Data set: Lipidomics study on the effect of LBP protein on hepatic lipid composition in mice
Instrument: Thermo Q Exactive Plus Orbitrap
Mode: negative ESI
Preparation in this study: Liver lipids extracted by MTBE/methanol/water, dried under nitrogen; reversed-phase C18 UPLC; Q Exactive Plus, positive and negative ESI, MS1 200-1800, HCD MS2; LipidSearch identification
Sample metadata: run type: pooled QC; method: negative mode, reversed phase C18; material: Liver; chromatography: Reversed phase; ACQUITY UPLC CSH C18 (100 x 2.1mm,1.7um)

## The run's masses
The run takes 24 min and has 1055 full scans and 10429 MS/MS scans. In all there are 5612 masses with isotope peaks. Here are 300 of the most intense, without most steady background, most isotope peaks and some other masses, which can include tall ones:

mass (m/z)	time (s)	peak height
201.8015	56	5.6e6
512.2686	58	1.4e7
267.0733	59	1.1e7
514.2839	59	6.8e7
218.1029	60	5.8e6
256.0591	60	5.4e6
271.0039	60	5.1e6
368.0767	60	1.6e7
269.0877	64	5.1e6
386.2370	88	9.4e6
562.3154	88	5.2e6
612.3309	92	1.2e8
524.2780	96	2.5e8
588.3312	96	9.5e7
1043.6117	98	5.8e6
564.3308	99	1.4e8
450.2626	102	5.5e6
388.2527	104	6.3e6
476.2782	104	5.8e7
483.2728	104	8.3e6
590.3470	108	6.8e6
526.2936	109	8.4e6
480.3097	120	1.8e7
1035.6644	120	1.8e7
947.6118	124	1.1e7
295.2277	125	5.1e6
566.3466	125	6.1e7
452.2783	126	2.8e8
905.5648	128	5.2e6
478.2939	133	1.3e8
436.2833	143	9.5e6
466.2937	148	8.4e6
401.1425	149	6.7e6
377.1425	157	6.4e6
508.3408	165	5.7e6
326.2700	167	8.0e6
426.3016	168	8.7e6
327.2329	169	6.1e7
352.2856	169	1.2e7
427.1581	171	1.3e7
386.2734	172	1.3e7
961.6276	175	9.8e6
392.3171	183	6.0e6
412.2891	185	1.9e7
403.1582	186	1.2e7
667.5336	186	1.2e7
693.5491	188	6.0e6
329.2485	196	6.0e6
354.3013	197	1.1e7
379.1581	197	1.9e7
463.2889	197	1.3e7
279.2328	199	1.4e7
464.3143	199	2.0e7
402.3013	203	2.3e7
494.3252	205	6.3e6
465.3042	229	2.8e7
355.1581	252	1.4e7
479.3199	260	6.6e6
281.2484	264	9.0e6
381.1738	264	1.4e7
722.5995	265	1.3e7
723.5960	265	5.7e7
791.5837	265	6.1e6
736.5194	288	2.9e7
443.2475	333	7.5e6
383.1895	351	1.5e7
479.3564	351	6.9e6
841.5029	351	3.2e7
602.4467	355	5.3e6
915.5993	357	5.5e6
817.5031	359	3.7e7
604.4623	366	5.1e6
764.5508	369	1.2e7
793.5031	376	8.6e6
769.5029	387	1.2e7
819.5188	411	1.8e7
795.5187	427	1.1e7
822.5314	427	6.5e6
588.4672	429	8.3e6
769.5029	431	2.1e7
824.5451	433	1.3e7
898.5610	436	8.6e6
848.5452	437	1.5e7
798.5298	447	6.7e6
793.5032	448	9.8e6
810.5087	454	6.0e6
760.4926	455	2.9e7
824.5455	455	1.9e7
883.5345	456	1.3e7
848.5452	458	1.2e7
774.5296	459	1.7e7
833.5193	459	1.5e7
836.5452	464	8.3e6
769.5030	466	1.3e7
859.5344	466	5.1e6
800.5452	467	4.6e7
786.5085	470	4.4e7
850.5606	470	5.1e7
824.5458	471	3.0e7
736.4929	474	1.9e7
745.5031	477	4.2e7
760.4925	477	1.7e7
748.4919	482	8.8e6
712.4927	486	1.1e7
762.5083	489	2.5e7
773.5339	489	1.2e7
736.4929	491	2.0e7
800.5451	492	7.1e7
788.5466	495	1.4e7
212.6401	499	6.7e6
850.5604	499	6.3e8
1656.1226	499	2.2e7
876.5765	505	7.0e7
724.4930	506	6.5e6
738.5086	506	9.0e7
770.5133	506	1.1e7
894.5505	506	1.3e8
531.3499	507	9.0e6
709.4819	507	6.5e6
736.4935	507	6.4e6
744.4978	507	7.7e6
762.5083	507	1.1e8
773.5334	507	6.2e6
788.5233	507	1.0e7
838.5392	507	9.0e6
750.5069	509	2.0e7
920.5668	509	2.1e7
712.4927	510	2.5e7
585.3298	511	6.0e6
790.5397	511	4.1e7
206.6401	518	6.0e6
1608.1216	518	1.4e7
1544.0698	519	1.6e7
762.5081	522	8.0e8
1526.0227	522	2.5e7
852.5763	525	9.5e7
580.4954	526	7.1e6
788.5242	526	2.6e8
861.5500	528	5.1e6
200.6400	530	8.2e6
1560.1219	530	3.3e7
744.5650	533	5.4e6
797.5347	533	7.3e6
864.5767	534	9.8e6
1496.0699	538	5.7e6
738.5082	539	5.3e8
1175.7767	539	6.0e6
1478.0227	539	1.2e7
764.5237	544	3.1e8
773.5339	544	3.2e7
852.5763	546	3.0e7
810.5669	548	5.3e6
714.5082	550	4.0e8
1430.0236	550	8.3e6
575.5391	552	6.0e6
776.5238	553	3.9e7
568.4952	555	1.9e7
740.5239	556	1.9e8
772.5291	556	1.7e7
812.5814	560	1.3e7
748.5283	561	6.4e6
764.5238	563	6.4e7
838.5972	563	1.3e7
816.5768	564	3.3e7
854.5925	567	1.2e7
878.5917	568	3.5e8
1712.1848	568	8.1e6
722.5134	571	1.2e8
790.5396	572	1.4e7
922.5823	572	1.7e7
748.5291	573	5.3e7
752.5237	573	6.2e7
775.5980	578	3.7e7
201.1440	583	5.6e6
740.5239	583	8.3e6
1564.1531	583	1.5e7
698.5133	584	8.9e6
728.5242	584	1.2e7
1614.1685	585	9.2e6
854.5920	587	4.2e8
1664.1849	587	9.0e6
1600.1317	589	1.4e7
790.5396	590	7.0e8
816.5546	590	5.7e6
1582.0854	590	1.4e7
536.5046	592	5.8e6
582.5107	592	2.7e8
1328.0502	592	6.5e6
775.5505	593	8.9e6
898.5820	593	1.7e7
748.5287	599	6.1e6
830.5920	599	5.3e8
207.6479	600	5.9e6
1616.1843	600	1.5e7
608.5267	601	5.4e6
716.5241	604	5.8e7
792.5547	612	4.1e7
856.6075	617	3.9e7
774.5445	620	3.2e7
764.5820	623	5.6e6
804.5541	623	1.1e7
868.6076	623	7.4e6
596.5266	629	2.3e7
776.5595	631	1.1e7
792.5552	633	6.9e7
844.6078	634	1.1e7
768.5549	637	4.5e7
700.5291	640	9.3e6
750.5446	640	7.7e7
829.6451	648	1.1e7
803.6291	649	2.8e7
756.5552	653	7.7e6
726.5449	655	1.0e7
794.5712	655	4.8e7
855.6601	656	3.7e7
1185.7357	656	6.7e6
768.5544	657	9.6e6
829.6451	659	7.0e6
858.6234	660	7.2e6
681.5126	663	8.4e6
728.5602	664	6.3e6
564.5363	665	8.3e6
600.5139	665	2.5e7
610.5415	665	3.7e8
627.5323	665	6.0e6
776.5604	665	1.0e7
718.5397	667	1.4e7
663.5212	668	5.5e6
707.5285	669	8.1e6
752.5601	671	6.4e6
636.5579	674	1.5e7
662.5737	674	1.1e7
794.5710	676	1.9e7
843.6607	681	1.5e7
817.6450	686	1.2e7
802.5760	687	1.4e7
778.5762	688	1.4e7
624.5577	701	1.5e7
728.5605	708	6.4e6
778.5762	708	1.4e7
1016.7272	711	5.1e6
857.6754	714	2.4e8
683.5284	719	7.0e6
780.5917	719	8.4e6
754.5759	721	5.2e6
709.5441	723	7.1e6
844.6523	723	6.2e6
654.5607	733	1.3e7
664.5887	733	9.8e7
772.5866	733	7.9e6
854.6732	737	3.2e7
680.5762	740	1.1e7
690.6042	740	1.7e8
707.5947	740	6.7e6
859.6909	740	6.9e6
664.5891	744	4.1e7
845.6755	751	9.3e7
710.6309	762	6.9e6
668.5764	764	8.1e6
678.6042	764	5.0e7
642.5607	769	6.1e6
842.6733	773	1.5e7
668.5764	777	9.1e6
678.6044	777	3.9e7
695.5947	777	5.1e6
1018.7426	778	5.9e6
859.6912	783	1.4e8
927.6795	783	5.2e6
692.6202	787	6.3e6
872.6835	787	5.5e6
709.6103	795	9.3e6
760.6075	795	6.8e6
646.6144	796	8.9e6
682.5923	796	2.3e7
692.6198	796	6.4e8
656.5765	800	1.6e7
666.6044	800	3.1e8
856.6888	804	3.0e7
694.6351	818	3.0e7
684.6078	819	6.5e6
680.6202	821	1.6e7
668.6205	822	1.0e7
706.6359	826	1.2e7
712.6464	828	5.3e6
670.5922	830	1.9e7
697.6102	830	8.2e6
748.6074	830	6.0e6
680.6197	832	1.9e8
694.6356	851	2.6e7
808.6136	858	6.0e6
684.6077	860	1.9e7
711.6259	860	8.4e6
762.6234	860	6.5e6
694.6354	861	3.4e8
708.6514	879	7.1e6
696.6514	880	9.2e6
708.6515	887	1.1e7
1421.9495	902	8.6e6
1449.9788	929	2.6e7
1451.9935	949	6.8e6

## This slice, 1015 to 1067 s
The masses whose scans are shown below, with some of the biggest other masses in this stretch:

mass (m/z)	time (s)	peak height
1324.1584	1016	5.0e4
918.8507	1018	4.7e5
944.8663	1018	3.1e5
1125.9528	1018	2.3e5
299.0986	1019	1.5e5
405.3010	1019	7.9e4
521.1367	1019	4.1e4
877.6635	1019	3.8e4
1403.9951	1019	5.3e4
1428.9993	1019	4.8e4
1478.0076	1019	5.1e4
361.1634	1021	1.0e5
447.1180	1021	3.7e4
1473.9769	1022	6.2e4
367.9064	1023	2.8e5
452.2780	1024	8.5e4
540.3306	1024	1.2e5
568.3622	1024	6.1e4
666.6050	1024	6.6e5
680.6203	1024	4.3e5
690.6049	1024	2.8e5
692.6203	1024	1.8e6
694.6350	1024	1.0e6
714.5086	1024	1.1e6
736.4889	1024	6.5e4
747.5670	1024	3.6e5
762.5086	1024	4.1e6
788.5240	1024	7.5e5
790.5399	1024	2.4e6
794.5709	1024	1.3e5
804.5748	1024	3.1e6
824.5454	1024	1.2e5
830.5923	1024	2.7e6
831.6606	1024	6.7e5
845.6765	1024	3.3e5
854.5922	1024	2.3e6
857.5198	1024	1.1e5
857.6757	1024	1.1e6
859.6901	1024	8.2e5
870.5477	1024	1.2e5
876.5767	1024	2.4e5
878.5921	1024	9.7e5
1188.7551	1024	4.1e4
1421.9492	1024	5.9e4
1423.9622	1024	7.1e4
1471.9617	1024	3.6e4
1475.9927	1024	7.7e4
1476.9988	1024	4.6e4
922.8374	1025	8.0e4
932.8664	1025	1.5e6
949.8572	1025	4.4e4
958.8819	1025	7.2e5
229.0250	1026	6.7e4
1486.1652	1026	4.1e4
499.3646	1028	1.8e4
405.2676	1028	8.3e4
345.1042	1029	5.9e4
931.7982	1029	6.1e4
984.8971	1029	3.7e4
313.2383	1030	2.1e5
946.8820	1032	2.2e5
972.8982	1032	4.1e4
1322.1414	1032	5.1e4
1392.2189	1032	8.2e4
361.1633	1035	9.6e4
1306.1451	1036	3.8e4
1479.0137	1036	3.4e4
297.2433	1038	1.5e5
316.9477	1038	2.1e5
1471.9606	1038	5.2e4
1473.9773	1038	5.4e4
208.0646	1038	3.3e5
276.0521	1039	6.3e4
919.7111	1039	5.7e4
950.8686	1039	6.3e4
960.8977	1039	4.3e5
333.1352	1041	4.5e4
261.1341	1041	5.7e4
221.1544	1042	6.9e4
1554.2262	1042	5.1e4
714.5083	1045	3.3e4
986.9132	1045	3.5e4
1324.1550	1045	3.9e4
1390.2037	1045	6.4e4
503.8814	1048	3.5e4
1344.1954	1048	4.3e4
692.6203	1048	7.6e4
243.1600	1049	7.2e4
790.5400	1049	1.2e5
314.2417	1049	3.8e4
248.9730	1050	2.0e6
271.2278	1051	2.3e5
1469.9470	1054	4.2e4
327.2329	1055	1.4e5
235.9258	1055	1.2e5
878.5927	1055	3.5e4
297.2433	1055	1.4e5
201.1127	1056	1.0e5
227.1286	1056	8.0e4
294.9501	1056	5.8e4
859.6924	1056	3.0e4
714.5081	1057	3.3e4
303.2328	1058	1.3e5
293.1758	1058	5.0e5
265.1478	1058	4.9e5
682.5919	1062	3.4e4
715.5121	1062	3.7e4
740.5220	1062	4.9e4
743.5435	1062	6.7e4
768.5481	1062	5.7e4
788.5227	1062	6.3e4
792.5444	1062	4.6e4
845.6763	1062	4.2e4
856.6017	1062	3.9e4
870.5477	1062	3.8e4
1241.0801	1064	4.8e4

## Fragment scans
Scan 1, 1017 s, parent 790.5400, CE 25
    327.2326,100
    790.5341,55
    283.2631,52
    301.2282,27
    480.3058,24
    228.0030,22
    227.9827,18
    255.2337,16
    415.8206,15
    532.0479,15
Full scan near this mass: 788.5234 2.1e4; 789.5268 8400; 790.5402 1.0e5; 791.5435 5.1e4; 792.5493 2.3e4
Ion C45H77NO8P-, likely [M-H]- of C45H78NO8P; structure open. Estimated probability 0.95.
Peaks: 227.9827 = C8H5O6P-•; 255.2337 = C16H31O2-; 283.2631 = C18H35O2-; 327.2326 = C22H31O2-; 790.5341 = precursor

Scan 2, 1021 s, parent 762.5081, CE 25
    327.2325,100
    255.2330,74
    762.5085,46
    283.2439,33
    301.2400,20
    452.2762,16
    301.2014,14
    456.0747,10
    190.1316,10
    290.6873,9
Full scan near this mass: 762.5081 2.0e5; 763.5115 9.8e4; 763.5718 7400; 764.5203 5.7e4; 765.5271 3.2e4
Ion C43H73NO8P-, likely [M-H]- of C43H74NO8P; structure open. Estimated probability 0.98. Class: Glycerophospholipids.
Peaks: 255.2330 = C16H31O2-; 301.2014 = C16H29O5-; 301.2400 = C20H31NO-•; 327.2325 = C22H31O2-; 762.5085 = precursor

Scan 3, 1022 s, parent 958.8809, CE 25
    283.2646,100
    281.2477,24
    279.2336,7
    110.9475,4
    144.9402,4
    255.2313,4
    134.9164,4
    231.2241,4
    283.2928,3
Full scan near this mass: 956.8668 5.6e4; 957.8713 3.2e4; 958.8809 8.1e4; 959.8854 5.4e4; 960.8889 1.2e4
Best ion formula, uncertain: C61H116NO6-. This ion alone may not settle the call. Estimated probability 0.55.
Peaks: 279.2336 = C18H31O2-; 281.2477 = C18H33O2-; 283.2646 = C18H35O2-

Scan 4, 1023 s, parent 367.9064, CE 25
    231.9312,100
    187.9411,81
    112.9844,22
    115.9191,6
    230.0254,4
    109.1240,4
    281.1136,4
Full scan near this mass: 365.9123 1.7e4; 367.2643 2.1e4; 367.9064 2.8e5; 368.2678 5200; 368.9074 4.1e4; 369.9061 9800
Reads as inorganic or metal-containing ion. Estimated probability 0.80.

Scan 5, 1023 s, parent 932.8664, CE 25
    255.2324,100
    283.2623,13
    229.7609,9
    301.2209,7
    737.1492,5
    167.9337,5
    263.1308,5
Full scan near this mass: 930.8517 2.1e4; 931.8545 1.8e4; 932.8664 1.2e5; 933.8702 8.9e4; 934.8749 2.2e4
Best ion formula, uncertain: C59H114NO6-. This scan alone may not settle the call. Estimated probability 0.75.
Peaks: 255.2324 = C16H31O2-

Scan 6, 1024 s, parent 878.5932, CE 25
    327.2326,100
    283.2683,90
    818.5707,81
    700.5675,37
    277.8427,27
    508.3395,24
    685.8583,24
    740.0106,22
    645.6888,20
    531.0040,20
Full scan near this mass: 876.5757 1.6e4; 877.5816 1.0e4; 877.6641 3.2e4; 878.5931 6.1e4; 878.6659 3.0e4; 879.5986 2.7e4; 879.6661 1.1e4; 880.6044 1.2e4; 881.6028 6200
Tentatively the lipid PC 40:6 (C48H84NO8P, [M+HCOO]-). This scan alone may not settle the call. Estimated probability 0.62.
Peaks: 327.2326 = C22H31O2-; 508.3395 = C25H51NO7P-; 700.5675 = C47H74NO3-; 818.5707 = C47H81NO8P- (loss of C2H4O2)

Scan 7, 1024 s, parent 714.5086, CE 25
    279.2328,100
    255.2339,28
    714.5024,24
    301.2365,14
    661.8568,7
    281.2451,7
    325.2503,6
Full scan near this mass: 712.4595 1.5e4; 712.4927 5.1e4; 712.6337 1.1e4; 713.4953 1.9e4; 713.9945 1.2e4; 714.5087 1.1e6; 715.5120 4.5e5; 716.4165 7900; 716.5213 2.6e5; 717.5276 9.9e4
Ion C39H73NO8P-, likely [M-H]- of C39H74NO8P; structure open. Estimated probability 0.96. Class: Glycerophospholipids.
Peaks: 279.2328 = C18H31O2-; 325.2503 = C16H38O4P-; 714.5024 = precursor

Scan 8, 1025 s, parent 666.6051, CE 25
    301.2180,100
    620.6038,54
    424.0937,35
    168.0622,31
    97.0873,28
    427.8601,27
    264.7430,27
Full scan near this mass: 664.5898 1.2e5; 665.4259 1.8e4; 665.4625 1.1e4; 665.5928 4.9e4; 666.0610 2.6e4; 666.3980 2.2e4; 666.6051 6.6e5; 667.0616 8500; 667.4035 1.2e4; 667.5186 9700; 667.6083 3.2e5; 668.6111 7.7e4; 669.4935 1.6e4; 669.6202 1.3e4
Best ion formula, uncertain: C41H80NO5-.

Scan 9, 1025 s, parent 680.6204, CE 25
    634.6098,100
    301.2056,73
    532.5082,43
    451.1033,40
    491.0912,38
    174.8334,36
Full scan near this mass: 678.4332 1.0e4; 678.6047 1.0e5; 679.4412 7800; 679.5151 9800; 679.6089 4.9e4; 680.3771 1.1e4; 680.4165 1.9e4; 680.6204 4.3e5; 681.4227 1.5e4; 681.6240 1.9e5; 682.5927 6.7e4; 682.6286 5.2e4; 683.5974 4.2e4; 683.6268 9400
Best ion formula, uncertain: C42H82NO5-.

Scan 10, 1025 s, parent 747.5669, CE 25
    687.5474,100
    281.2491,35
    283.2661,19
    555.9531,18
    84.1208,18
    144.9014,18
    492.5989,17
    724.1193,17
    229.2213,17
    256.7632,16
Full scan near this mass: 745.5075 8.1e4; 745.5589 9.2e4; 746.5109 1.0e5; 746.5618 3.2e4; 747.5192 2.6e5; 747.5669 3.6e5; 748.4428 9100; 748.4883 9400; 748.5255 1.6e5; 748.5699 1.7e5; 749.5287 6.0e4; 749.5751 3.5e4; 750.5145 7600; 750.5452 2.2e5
Best ion formula, uncertain: C40H80N2O8P-.

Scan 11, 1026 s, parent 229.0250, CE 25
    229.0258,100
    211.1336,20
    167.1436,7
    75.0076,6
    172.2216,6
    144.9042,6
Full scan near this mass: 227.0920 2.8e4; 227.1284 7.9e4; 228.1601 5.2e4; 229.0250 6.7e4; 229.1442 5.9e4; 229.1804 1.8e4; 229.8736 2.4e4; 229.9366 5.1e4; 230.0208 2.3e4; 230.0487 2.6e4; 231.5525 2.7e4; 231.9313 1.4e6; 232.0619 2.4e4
Reads as inorganic or metal-containing ion. This scan alone may not settle the call. Estimated probability 0.78. The spectrum may be mixed.

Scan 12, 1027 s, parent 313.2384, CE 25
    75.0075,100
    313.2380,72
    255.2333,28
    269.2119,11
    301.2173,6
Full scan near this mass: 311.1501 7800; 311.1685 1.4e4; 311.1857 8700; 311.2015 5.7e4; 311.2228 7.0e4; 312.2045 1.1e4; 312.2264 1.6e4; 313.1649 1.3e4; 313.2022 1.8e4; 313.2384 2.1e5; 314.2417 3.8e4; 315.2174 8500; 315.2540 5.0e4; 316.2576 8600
Ion C18H33O4-, likely [M-H]- of C18H34O4; structure open.

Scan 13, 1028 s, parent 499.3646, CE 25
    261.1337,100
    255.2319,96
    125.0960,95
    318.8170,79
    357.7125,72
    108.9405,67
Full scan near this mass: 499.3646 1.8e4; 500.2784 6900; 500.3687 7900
Best ion formula, uncertain: C28H51O7-.

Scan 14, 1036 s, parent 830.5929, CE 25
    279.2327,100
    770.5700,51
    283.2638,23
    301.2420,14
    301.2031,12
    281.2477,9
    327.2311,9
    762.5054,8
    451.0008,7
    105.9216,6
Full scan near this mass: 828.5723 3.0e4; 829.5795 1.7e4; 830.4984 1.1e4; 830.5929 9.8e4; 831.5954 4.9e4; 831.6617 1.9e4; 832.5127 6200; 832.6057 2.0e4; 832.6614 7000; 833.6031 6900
Level 3: PC 36:2 | C44H84NO8P | [M+HCOO]-.
Peaks: 279.2327 = C18H31O2-; 281.2477 = C18H33O2-; 283.2638 = C18H35O2-; 327.2311 = C15H36O5P-; 770.5700 = C43H81NO8P- (loss of C2H4O2)

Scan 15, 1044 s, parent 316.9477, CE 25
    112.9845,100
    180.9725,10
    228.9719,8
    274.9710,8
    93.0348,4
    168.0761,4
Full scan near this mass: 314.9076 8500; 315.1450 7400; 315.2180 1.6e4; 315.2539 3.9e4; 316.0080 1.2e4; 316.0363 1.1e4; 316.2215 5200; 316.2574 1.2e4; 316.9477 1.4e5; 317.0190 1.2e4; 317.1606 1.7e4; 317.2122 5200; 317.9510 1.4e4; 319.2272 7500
Reads as inorganic or metal-containing ion. This scan alone may not settle the call. Estimated probability 0.78.

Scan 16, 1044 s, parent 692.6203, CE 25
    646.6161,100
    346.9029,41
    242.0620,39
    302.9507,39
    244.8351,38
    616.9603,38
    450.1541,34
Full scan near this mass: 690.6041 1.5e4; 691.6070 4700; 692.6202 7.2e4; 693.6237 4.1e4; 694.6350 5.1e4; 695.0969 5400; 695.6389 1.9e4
The ion is C43H82NO5-. Much of the strong signal is not assigned to this ion.

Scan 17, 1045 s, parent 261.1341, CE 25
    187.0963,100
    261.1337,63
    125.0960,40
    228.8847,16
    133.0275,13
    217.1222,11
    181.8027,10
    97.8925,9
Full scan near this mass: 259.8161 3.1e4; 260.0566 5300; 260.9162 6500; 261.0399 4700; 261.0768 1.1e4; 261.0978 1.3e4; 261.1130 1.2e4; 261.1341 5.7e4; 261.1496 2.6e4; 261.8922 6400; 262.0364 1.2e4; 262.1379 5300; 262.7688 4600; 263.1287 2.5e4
Best ion formula, uncertain: C12H21O6-. This scan alone may not settle the call. The spectrum may be mixed.

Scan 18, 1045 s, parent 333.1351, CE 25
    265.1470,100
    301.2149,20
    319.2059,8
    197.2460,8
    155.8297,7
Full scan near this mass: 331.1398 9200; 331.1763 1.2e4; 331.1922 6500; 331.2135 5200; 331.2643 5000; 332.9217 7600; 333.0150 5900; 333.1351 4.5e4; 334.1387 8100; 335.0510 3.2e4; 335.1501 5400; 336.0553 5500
Best ion formula, uncertain: C13H26NaO6S-. This ion alone may not settle the call. Estimated probability 0.52.
Peaks: 265.1470 = C12H25O4S- (loss of CHNaO2)

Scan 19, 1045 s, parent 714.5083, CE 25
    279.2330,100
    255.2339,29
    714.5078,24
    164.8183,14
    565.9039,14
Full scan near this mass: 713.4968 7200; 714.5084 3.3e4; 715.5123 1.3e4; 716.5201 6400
Likely the lipid PE 34:2 (C39H74NO8P, [M-H]-). Estimated probability 0.85.
Peaks: 279.2330 = C18H31O2-; 714.5078 = precursor

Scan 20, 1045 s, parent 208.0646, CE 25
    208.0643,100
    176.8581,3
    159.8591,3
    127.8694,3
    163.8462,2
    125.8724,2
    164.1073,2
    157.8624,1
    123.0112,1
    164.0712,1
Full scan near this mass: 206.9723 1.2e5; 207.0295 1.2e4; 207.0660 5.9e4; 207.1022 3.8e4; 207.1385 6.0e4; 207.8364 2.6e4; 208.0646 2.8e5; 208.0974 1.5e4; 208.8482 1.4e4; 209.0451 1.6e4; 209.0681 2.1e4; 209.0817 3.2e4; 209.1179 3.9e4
Reads as inorganic or metal-containing ion. Estimated probability 0.80.

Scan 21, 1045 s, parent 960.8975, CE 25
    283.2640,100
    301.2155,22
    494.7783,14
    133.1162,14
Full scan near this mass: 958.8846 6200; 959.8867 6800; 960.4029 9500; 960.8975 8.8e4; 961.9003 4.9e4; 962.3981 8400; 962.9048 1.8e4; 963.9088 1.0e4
Best ion formula, uncertain: C61H118NO6-. Estimated probability 0.84.
Peaks: 283.2640 = C18H35O2-

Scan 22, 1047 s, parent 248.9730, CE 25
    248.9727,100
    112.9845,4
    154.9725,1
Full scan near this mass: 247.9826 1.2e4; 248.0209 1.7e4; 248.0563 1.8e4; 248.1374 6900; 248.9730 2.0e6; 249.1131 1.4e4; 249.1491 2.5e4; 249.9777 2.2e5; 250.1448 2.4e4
Reads as inorganic or metal-containing ion. This scan alone may not settle the call. Estimated probability 0.78.

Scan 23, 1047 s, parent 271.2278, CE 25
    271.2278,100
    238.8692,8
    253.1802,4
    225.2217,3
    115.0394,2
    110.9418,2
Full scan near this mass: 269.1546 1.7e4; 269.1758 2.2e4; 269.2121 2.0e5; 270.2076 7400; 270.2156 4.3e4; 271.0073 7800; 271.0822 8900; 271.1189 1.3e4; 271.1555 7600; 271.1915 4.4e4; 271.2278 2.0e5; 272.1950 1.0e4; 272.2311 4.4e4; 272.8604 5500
Best ion formula, uncertain: C16H31O3-.

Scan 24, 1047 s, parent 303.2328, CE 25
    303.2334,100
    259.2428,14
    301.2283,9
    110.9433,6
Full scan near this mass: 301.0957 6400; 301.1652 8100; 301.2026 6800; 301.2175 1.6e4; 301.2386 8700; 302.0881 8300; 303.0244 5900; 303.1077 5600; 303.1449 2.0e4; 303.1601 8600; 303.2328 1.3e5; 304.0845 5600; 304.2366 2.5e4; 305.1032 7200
The ion is C20H31O2-. May be an in-source fragment.

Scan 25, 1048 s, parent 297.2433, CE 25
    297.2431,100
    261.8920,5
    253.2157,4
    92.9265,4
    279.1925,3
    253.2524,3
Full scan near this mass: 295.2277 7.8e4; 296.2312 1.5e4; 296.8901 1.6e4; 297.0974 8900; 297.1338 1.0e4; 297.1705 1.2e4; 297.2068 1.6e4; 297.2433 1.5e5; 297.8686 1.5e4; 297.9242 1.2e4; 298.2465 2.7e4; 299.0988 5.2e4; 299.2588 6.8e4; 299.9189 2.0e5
Best ion formula, uncertain: C18H33O3-.

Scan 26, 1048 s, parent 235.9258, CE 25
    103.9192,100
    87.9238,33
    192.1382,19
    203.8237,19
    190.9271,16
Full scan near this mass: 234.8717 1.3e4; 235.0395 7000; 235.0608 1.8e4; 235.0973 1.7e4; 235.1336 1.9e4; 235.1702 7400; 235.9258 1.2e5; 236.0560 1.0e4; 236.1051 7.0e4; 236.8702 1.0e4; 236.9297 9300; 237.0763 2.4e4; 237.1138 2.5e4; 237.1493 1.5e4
Reads as inorganic or metal-containing ion. Estimated probability 0.65.

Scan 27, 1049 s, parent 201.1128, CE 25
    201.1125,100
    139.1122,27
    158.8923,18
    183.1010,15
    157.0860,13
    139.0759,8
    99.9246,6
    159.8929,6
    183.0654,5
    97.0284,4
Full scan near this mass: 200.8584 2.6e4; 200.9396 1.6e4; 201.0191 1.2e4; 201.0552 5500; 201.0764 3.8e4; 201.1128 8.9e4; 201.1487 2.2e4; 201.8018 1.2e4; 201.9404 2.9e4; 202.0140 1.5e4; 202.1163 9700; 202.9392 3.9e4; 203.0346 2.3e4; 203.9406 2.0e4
Ion C10H17O4-, likely [M-H]- of C10H18O4; structure open. This scan alone may not settle the call. Estimated probability 0.83. The spectrum may be mixed.
Peaks: 97.0284 = C5H5O2-; 139.0759 = C8H11O2- (loss of C2H6O2); 139.1122 = C9H15O- (loss of CH2O3); 157.0860 = C8H13O3- (loss of C2H4O); 201.1125 = precursor
Chance of each structure for C10H18O4 [M-H]-: Sebacic acid, O=C(O)CCCCCCCCC(=O)O 0.18; something else 0.82

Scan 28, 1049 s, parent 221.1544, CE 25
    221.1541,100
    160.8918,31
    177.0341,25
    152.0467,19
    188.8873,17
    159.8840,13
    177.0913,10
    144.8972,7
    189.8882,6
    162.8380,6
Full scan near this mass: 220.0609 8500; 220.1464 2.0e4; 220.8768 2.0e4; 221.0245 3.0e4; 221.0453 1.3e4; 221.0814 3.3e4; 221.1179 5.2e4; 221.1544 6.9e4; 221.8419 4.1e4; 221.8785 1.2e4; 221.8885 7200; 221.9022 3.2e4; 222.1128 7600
The ion is C14H21O2-. May be an in-source fragment. The spectrum may be mixed.

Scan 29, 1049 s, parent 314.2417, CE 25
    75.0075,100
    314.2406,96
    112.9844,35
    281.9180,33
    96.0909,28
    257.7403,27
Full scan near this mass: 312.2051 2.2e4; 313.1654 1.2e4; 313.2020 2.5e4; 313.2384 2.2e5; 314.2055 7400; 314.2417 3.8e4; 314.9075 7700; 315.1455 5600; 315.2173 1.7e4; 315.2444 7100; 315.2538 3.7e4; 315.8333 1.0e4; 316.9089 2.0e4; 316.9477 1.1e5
Best ion formula, uncertain: C18H33O4-. The selected precursor is its M+1 isotope peak.

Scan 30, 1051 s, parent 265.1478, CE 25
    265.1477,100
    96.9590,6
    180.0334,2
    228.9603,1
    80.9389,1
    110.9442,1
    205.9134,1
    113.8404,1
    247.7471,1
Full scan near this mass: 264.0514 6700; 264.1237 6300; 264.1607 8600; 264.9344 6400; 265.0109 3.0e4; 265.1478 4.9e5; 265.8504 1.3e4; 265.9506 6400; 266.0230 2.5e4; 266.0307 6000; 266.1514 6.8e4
Best ion formula, uncertain: C12H25O4S-. This scan alone may not settle the call.

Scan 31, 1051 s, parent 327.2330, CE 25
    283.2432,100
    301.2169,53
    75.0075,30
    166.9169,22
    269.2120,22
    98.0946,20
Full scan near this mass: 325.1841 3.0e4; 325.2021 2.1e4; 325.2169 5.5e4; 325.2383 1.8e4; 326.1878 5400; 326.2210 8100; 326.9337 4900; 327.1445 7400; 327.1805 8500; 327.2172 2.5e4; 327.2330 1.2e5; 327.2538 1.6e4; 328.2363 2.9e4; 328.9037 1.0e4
Neutral losses: CO2 to 283.2432. Candidate ion formulas, none certain: C22H31O2- 0.68. Top candidate: [M-H]- of C22H32O2. If C22H31O2-: assigned ions: 301.2169 C20H29O2-, 283.2432 C21H31-.

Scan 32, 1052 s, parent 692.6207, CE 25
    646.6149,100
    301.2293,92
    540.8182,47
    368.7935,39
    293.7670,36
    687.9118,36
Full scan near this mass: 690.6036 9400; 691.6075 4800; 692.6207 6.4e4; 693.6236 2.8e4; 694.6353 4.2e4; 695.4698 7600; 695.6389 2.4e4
Best ion formula, uncertain: C43H82NO5-. Much of the strong signal is not assigned to this ion.

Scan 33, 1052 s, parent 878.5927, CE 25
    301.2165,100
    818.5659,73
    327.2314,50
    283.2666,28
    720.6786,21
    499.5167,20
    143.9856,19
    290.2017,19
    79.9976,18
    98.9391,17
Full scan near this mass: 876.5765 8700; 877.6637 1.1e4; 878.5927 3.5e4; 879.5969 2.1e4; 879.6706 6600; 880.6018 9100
Ion C49H85NO10P-, likely [M+HCOO]- of C48H84NO8P; structure open.

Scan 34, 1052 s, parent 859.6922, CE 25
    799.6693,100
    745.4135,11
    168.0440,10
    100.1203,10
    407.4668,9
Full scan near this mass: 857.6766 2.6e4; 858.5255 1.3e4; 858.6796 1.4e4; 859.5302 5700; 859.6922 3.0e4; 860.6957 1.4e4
Level 3: SM 42:1;O2 | C47H95N2O6P | [M+HCOO]-.
Peaks: 799.6693 = C46H92N2O6P- (loss of C2H4O2)

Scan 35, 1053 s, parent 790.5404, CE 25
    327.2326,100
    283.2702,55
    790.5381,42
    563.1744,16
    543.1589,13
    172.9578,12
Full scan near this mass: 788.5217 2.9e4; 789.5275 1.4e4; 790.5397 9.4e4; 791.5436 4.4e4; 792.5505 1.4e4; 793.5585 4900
Likely the lipid PE 40:6 (C45H78NO8P, [M-H]-). Estimated probability 0.81.
Peaks: 327.2326 = C22H31O2-; 790.5381 = precursor

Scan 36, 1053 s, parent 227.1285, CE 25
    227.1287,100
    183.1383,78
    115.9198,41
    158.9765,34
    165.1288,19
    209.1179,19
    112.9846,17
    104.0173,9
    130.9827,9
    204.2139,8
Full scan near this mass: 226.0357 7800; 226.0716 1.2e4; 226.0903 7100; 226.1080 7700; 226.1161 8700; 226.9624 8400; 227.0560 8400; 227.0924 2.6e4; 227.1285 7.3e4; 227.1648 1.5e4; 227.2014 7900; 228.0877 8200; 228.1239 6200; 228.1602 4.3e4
Tentatively the lipid FA 12:2;O2 (C12H20O4, [M-H]-).

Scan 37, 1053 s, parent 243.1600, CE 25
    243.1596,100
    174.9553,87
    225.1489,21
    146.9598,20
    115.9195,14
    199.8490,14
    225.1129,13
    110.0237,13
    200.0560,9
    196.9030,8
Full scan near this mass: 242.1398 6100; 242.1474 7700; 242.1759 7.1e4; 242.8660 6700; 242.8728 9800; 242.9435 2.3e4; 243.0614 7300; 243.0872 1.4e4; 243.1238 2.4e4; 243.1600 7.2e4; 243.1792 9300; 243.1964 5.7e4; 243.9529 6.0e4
Best ion formula, uncertain: C13H23O4-. The spectrum may be mixed.

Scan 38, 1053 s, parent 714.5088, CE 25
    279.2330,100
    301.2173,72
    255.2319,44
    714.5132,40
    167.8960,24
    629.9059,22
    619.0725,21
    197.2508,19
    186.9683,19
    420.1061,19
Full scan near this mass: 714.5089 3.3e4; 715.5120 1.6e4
Ion C39H73NO8P-, likely [M-H]- of C39H74NO8P; structure open. Estimated probability 0.93. Class: Glycerophospholipids.
Peaks: 255.2319 = C16H31O2-; 279.2330 = C18H31O2-; 301.2173 = C20H29O2-; 714.5132 = precursor

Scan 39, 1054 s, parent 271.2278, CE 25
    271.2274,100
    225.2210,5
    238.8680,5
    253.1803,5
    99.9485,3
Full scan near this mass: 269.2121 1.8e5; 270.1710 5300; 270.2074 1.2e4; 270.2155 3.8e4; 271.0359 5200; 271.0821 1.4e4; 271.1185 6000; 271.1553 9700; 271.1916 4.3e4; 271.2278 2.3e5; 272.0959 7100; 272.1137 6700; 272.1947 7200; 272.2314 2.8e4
The ion is C16H31O3-. This scan alone may not settle the call.

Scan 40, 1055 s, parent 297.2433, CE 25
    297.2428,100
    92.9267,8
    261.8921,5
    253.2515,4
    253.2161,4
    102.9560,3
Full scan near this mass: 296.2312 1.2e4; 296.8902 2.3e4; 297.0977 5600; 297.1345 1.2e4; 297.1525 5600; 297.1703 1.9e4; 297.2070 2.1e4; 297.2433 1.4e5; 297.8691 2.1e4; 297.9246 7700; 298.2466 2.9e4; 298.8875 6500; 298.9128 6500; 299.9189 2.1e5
Best ion formula, uncertain: C18H33O3-. This scan alone may not settle the call.

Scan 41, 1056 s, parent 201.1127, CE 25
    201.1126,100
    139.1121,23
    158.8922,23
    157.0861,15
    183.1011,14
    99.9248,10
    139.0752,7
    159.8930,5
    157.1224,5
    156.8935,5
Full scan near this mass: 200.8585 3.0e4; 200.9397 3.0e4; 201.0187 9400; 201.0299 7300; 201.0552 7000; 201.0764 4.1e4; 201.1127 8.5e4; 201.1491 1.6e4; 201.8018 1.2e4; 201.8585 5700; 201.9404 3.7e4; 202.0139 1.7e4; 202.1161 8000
Best ion formula, uncertain: C10H17O4-. This scan alone may not settle the call. The spectrum may be mixed.

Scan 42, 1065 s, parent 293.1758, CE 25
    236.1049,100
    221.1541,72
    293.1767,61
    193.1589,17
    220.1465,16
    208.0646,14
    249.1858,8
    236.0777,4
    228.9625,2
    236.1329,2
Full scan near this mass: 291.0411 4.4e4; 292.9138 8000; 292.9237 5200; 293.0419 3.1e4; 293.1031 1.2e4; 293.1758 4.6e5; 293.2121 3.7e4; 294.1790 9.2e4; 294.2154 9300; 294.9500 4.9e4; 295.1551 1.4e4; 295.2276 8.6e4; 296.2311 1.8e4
The ion is C17H25O4-. Estimated probability 1.00.
Peaks: 193.1589 = C13H21O-; 220.1465 = C14H20O2-•; 221.1541 = C14H21O2- (loss of C3H4O2); 236.1049 = C13H16O4-•; 249.1858 = C16H25O2- (loss of CO2); 293.1767 = precursor

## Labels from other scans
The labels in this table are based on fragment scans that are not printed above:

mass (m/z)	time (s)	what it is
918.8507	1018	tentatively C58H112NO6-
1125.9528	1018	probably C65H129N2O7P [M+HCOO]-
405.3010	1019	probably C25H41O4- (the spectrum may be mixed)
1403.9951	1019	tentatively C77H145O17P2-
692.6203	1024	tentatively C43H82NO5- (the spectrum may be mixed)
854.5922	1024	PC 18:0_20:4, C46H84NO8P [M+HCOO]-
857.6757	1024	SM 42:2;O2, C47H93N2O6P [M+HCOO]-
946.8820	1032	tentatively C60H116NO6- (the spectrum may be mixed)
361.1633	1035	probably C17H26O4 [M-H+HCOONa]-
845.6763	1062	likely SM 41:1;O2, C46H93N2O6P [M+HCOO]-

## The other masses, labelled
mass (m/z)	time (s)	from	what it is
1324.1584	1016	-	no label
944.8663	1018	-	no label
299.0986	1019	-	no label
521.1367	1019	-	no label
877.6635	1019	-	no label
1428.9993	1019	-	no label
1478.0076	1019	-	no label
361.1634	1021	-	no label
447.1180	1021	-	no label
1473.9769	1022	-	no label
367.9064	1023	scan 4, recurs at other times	probably an inorganic or metal-containing ion (perhaps background, or a peak's tail)
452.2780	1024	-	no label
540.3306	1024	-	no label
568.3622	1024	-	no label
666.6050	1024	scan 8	tentatively C41H80NO5-
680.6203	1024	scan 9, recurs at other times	tentatively C42H82NO5- (perhaps background, or a peak's tail)
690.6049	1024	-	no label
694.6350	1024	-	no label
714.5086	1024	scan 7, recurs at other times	probably C39H74NO8P [M-H]- (perhaps background, or a peak's tail)
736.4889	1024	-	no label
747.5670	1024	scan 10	tentatively C40H80N2O8P-
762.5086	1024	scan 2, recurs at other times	probably C43H74NO8P [M-H]- (perhaps background, or a peak's tail)
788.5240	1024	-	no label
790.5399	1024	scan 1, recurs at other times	probably C45H78NO8P [M-H]- (perhaps background, or a peak's tail)
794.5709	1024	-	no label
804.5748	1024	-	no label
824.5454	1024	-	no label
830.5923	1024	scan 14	PC 36:2, C44H84NO8P [M+HCOO]-
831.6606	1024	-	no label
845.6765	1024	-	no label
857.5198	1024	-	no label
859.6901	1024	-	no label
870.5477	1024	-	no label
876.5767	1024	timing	probably [M-H+HCOONa]- of the molecule that gives 854.5922 (PC 18:0_20:4)
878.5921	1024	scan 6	tentatively PC 40:6, C48H84NO8P [M+HCOO]-
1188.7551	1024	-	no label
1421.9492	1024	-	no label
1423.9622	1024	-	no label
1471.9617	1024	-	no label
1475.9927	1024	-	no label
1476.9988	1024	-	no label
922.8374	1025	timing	probably [M+Cl]- of the molecule that gives 932.8664 (tentatively C58H113NO4)
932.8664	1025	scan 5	tentatively C59H114NO6-, which with 922.8374 and 949.8572 fits [M+HCOO]- of C58H113NO4
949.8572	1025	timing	probably [M+NO3]- of the molecule that gives 932.8664 (tentatively C58H113NO4)
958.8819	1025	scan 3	tentatively C61H116NO6-
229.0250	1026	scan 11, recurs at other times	probably an inorganic or metal-containing ion (perhaps background, or a peak's tail)
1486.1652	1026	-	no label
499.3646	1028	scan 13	tentatively C28H51O7-
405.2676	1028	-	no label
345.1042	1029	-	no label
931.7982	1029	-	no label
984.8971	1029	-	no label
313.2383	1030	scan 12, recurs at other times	probably C18H34O4 [M-H]- (perhaps background, or a peak's tail)
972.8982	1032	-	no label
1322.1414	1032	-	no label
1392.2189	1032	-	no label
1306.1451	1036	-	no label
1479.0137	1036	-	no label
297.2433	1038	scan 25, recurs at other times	tentatively C18H33O3- (perhaps background, or a peak's tail)
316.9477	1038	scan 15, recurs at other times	probably an inorganic or metal-containing ion (perhaps background, or a peak's tail)
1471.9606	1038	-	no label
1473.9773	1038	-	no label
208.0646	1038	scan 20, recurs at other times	probably an inorganic or metal-containing ion (perhaps background, or a peak's tail)
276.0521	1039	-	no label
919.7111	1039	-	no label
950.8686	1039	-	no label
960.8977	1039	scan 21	tentatively C61H118NO6-
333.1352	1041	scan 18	tentatively C13H26NaO6S-
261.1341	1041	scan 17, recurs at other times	tentatively C12H21O6- (the spectrum may be mixed) (perhaps background, or a peak's tail)
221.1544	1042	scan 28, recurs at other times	probably C14H21O2- (the spectrum may be mixed) (perhaps background, or a peak's tail)
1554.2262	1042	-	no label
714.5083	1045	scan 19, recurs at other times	likely PE 34:2, C39H74NO8P [M-H]- (perhaps background, or a peak's tail)
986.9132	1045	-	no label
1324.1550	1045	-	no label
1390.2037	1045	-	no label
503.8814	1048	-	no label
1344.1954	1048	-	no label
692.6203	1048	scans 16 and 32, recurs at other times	probably C43H82NO5- (the spectrum may be mixed) (perhaps background, or a peak's tail)
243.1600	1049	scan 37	tentatively C13H23O4- (the spectrum may be mixed)
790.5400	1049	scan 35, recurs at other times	likely PE 40:6, C45H78NO8P [M-H]- (perhaps background, or a peak's tail)
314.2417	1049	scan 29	perhaps an isotope peak of C18H33O4-
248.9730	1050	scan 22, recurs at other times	probably an inorganic or metal-containing ion (perhaps background, or a peak's tail)
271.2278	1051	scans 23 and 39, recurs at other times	tentatively C16H31O3- (perhaps background, or a peak's tail)
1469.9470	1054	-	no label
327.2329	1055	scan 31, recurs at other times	no label (perhaps background, or a peak's tail)
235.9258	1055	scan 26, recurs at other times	probably an inorganic or metal-containing ion (perhaps background, or a peak's tail)
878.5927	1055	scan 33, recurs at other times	probably C48H84NO8P [M+HCOO]- (perhaps background, or a peak's tail)
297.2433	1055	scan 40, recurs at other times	tentatively C18H33O3- (perhaps background, or a peak's tail)
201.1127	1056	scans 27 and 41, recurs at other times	probably C10H18O4 [M-H]- (the spectrum may be mixed) (perhaps background, or a peak's tail)
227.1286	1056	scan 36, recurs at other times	tentatively FA 12:2;O2, C12H20O4 [M-H]- (perhaps background, or a peak's tail)
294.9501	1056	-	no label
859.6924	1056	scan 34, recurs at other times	SM 42:1;O2, C47H95N2O6P [M+HCOO]- (perhaps background, or a peak's tail)
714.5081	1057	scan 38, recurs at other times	probably C39H74NO8P [M-H]- (perhaps background, or a peak's tail)
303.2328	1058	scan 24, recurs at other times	probably C20H31O2- (perhaps background, or a peak's tail)
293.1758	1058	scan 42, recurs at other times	C17H25O4- (perhaps background, or a peak's tail)
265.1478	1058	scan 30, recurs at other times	tentatively C12H25O4S- (perhaps background, or a peak's tail)
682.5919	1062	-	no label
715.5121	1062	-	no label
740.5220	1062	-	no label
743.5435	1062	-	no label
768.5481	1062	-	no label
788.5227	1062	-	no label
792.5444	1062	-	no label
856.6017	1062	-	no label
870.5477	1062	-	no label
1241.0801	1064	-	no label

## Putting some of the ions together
- At 1024 s, 2 masses probably come from one molecule, PC 18:0_20:4 (C46H84NO8P): 854.5922 [M+HCOO]- and 876.5767 [M-H+HCOONa]-.
- At 1025 s, 3 masses probably come from one molecule, C58H113NO4: 932.8664 [M+HCOO]-, 922.8374 [M+Cl]- and 949.8572 [M+NO3]-.